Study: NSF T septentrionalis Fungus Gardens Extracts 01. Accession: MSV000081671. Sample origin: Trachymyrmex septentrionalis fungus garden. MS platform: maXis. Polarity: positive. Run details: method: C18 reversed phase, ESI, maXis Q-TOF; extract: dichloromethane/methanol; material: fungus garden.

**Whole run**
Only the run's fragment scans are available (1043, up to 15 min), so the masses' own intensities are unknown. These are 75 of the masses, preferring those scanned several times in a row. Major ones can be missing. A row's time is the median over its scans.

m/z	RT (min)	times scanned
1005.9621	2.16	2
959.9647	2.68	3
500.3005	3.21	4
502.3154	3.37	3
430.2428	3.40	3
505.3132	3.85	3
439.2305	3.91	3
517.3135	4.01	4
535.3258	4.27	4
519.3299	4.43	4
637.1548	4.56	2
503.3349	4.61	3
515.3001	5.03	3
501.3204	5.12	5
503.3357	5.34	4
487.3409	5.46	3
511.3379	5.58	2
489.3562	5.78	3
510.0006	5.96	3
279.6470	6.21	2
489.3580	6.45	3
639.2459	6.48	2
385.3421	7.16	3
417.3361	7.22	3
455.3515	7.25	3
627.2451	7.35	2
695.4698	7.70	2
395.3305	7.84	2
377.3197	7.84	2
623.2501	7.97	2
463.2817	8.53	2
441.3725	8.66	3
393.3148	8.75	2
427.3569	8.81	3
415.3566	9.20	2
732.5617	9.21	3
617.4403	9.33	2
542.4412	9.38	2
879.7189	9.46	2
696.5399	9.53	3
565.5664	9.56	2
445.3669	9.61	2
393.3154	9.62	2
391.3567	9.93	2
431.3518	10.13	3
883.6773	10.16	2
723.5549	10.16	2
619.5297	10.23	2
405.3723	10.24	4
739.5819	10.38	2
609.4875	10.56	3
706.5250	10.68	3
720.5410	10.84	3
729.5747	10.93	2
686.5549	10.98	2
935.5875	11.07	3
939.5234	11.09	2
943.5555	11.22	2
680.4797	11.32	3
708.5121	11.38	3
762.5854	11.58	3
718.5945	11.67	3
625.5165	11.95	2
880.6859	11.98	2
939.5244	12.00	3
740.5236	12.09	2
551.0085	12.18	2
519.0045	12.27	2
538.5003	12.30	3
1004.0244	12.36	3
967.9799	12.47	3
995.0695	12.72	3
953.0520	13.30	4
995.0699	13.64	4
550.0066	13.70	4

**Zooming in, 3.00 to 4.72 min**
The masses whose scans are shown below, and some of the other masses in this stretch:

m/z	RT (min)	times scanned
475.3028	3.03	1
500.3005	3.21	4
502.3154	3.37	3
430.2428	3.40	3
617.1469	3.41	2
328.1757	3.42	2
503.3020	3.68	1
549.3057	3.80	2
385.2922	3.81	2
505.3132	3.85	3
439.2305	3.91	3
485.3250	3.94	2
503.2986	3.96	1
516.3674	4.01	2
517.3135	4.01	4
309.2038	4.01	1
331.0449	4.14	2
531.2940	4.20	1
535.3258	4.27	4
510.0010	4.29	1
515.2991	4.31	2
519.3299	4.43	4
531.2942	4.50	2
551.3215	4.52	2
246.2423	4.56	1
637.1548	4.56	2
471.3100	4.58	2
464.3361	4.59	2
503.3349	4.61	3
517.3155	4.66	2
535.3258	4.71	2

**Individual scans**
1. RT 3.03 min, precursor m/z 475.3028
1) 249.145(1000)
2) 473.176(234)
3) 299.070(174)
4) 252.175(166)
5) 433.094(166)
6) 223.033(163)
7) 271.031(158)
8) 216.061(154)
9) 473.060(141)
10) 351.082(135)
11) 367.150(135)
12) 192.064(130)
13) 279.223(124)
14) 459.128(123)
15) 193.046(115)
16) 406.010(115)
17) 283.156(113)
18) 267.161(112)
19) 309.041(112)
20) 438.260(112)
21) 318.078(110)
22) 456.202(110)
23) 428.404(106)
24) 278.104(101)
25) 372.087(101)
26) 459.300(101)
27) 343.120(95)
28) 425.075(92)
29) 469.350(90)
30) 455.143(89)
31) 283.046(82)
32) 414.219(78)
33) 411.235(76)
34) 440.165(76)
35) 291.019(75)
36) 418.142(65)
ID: Ion formula probably C26H44NaO6+. Much of the strong signal is not assigned to this ion.

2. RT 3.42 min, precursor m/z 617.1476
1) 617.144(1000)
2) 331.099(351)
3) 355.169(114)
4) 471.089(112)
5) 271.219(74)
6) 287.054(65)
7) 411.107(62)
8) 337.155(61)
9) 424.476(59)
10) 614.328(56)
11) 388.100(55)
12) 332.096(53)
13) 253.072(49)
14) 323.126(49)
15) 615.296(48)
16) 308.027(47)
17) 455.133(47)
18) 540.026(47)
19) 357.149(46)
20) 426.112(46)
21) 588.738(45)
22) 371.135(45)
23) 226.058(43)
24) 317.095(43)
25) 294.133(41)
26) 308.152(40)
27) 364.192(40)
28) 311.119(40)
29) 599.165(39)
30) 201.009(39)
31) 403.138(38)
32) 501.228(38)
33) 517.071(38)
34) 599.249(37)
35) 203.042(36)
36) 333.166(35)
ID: Tentatively kaempferol-3-O-rutinoside, CC1OC(OCC2OC(Oc3c(-c4ccc(O)cc4)oc4cc(O)cc(O)c4c3=O)C(O)C(O)C2O)C(O)C(O)C1O or a related isomer (C27H30O15, [M+Na]+). Confidence 0.52. Likely class: Flavonoids.
Peak assignments:
  617.144: C27H30NaO15+ precursor
  471.089: C21H20NaO11+
  426.112: C17H23NaO11+•
  411.107: C22H19O8+
  403.138: C21H23O8+
  388.100: C16H20O11+•
  357.149: C24H21O3+
  337.155: C23H22NaO+
  331.099: C12H20NaO9+
  317.095: C24H13O+
  287.054: C15H11O6+
Chance of each structure for C27H30O15 [M+Na]+:
  kaempferol-3-O-rutinoside, CC1OC(OCC2OC(Oc3c(-c4ccc(O)cc4)oc4cc(O)cc(O)c4c3=O)C(O)C(O)C2O)C(O)C(O)C1O (0.32)
  Kaempferol-7-O-neohesperidoside, CC1OC(OC2C(Oc3c(-c4ccc(O)cc4)oc4cc(O)cc(O)c4c3=O)OC(CO)C(O)C2O)C(O)C(O)C1O (0.06)
  Veronicastroside, CC1OC(OC2C(Oc3cc(O)c4c(=O)cc(-c5ccc(O)c(O)c5)oc4c3)OC(CO)C(O)C2O)C(O)C(O)C1O (0.05)
  CC1OC(OC2C(Oc3c(-c4ccc(O)c(O)c4)oc4cccc(O)c4c3=O)OC(CO)C(O)C2O)C(O)C(O)C1O (0.05)
  kaempfenol-3-rham(4)-gluc, CC1OC(OC2C(CO)OC(Oc3c(-c4ccc(O)cc4)oc4cc(O)cc(O)c4c3=O)C(O)C2O)C(O)C(O)C1O (0.04)
  none of these (0.48)

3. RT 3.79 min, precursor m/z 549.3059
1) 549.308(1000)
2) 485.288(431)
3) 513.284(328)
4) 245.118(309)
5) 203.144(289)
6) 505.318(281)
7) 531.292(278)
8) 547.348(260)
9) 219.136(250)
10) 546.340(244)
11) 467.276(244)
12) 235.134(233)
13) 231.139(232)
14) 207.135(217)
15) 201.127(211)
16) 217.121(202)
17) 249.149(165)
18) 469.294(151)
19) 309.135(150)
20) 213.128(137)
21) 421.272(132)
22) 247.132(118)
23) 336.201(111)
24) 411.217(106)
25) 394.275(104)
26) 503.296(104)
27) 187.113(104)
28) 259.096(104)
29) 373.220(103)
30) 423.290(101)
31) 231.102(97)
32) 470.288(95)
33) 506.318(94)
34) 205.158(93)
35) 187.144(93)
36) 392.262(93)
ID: Composition C30H45O9+; not identified further.

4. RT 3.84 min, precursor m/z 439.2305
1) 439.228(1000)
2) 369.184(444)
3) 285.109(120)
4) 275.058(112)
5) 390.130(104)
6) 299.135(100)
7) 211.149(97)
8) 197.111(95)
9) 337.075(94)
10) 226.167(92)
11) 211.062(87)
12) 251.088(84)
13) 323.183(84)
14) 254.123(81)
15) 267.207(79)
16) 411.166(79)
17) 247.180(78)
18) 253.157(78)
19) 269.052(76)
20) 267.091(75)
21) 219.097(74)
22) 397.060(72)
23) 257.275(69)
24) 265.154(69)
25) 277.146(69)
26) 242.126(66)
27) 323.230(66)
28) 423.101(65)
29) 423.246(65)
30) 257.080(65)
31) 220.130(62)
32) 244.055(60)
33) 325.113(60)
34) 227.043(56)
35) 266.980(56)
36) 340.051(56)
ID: Ion formula probably C21H36NaO8+. A better scan would help confirm this.

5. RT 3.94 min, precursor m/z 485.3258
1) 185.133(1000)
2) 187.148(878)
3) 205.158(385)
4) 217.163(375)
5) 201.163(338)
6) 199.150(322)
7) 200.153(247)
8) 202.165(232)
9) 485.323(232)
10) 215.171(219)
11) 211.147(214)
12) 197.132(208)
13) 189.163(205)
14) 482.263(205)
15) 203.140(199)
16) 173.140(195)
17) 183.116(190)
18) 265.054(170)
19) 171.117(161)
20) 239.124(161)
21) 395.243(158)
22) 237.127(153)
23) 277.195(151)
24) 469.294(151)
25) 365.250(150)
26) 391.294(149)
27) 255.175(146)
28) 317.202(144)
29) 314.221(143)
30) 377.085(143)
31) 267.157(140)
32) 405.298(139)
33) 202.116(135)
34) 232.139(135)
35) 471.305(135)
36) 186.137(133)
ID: Composition C30H45O5+; not identified further.

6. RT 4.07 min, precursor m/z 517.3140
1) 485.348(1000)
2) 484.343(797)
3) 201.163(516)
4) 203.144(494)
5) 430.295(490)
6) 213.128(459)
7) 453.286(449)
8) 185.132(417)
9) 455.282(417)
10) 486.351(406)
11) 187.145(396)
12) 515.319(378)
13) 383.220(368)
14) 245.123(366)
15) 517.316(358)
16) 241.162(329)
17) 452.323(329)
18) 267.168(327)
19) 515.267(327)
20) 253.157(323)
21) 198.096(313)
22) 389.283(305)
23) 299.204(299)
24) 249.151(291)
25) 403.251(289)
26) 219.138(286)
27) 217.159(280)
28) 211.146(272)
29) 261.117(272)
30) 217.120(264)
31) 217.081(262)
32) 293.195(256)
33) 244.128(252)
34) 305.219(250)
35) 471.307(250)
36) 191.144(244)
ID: Ion formula probably C30H45O7+. A better scan would help confirm this.

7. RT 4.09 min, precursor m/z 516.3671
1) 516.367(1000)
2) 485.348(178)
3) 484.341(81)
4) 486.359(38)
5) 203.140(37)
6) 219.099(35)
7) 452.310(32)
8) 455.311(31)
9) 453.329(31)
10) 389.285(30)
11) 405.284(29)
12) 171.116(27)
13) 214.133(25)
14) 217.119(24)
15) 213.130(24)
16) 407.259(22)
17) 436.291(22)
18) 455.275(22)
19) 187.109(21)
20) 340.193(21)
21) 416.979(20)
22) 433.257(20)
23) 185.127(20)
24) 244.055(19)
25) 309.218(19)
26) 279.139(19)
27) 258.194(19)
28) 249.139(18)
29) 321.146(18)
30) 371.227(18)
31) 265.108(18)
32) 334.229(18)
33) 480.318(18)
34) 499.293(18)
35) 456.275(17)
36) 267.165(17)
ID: Neutral losses: CH4O to 484.341.

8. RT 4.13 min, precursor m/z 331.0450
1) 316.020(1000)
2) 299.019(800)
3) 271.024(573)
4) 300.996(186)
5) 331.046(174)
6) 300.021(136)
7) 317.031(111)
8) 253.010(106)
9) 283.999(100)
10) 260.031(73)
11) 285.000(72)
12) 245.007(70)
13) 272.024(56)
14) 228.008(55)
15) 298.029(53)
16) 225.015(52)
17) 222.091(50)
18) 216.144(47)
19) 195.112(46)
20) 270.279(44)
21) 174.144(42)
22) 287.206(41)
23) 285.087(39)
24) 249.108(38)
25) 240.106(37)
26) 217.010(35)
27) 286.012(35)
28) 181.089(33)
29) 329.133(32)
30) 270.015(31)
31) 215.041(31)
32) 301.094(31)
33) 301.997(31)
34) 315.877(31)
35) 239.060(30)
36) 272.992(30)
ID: C16H11O8+; most likely C16H10O8 as [M+H]+. No structure assigned. Confidence 0.93.
Peak assignments:
  331.046: C16H11O8+ precursor
  316.020: C15H8O8+•
Chance of each structure for C16H10O8 [M+H]+:
  COc1c(O)cc2c(=O)oc3c(OC)c(O)cc4c(=O)oc1c2c34 (0.18)
  3,4'-Di-O-methylellagic acid, COc1cc2c(=O)oc3c(OC)c(O)cc4c(=O)oc(c1O)c2c34 (0.17)
  4,4'-Di-O-methylellagic acid, COc1cc2c(=O)oc3c(O)c(OC)cc4c(=O)oc(c1O)c2c34 (0.05)
  COc1cc2oc(=O)c3cc(O)c(OC)c4oc(=O)c(c1O)c2c43 (0.03)
  none of these (0.57)

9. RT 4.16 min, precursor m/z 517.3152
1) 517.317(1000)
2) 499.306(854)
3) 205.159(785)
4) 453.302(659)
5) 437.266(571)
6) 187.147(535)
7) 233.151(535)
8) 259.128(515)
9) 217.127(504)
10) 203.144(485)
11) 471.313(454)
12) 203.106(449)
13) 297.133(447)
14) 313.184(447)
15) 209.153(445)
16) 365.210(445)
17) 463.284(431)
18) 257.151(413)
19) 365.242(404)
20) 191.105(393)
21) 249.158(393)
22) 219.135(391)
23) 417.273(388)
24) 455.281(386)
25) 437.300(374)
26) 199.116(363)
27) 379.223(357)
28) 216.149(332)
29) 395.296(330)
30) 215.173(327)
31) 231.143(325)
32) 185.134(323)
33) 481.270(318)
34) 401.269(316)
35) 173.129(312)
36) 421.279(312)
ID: Composition C30H45O7+; not identified further. A better scan would help confirm this.

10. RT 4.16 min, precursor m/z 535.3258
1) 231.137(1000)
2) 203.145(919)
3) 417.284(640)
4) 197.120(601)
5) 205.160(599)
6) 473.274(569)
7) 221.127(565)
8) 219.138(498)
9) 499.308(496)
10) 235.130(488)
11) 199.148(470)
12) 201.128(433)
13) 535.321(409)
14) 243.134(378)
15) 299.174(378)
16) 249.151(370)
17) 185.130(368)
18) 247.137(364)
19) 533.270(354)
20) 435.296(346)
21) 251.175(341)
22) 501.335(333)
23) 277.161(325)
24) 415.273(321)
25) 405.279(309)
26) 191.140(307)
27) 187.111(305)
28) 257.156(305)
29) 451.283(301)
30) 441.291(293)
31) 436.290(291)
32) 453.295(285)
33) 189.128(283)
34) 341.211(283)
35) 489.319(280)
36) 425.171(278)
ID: Ion formula probably C30H47O8+. Another ion of the same compound would help confirm this.

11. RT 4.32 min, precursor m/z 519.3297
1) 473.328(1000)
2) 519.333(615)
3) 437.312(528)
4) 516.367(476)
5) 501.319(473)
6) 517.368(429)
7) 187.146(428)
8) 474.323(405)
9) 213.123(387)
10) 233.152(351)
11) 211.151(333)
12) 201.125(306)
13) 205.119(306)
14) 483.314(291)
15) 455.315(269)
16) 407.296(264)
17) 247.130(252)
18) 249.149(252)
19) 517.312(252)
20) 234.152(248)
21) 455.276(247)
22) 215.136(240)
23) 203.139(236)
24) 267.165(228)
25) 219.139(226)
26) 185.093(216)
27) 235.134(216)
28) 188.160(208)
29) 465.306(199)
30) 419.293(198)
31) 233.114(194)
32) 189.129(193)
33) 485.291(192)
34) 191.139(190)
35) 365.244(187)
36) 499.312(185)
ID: Composition C30H47O7+; not identified further. A better scan would help confirm this. Much of the strong signal is not assigned to this ion.

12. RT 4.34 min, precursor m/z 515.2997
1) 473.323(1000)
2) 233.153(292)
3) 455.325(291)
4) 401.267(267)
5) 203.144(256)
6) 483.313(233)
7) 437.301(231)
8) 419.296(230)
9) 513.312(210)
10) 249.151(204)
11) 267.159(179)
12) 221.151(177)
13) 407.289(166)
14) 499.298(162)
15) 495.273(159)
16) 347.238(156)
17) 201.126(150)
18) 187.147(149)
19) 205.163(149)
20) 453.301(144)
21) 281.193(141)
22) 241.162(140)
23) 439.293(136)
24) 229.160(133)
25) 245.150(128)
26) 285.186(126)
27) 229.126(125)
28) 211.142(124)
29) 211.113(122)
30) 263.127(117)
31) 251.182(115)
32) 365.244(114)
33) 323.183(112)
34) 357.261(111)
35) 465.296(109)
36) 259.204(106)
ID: Ion formula probably C30H43O7+.

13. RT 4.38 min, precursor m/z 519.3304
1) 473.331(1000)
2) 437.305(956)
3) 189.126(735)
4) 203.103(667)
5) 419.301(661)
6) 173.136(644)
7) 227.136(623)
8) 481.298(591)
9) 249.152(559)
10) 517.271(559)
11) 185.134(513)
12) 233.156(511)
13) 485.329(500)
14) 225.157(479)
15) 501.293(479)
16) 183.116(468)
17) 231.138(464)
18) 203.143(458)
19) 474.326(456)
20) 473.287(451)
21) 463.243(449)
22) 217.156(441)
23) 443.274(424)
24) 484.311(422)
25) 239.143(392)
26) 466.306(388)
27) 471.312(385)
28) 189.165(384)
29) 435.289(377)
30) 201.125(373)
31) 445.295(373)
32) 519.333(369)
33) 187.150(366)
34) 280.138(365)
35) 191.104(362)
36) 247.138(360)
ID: Ion formula probably C30H47O7+.

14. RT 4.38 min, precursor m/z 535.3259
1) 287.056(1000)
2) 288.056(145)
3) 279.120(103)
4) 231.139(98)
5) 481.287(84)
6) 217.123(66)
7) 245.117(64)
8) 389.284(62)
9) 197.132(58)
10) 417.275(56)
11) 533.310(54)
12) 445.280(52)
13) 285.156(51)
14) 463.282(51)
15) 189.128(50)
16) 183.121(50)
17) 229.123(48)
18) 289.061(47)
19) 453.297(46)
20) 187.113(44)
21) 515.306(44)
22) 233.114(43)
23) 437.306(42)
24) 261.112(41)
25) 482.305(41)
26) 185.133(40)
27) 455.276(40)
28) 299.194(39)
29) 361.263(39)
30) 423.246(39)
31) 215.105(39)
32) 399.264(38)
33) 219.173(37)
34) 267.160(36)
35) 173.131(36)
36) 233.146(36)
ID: Ion formula probably C30H47O8+. Confidence 0.70.
Peak assignments:
  463.282: C30H39O4+
  445.280: C23H41O8+ (C7H6 lost)
  437.306: C29H41O3+
  389.284: C28H37O+
  287.056: C15H11O6+
  261.112: C15H17O4+
  245.117: C15H17O3+
  231.139: C15H19O2+
  229.123: C15H17O2+
  197.132: C15H17+
  189.128: C13H17O+
  185.133: C14H17+
Chance of each structure for C30H46O8 [M+H]+:
  Ganoderic acid L, CC(CC(=O)CC(C)(O)C1CC(O)C2(C)C3=C(C(=O)CC12C)C1(C)CCC(O)C(C)(C)C1CC3O)C(=O)O (0.20)
  3beta,7beta,20,23xi-Tetrahydroxy-11,15-D, CC(CC(O)CC(C)(O)C1CC(=O)C2(C)C3=C(C(=O)CC12C)C1(C)CCC(O)C(C)(C)C1CC3O)C(=O)O (0.09)
  none of these (0.71)

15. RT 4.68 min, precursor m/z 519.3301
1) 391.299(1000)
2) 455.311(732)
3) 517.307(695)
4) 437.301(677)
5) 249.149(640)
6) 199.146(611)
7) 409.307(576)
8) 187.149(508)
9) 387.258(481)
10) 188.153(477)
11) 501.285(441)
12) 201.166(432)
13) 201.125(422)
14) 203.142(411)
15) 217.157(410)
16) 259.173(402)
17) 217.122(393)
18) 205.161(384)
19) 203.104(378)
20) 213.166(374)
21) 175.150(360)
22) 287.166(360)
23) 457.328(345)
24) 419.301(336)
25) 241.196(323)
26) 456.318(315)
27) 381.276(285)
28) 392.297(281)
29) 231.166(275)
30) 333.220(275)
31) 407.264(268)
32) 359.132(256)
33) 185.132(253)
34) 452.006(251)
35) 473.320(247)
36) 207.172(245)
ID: Ion formula probably C30H47O7+. A better scan would help confirm this.

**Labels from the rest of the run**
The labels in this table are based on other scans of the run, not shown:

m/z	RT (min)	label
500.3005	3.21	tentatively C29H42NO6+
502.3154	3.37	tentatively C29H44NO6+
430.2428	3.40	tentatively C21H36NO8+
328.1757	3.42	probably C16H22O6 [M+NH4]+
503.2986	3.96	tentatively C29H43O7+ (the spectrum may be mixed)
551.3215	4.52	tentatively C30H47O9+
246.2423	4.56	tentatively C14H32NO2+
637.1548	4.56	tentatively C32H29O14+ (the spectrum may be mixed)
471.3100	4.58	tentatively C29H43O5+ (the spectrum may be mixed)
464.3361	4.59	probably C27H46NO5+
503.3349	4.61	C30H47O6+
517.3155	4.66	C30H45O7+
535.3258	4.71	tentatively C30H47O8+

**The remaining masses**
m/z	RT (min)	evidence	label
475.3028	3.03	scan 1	tentatively C26H44NaO6+ (the spectrum may be mixed)
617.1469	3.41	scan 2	tentatively kaempferol-3-O-rutinoside or an isomer, C27H30O15 [M+Na]+
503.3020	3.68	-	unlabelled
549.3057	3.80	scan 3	probably C30H45O9+
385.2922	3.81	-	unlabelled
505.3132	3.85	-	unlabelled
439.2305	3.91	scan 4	tentatively C21H36NaO8+
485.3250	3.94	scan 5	probably C30H45O5+
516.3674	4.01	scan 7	unlabelled
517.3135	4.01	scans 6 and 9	tentatively C30H45O7+
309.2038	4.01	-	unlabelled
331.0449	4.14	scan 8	probably C16H10O8 [M+H]+
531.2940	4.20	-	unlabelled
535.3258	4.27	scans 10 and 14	tentatively C30H47O8+
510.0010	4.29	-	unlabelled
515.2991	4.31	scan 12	tentatively C30H43O7+
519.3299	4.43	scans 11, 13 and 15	probably C30H47O7+ (the spectrum may be mixed)
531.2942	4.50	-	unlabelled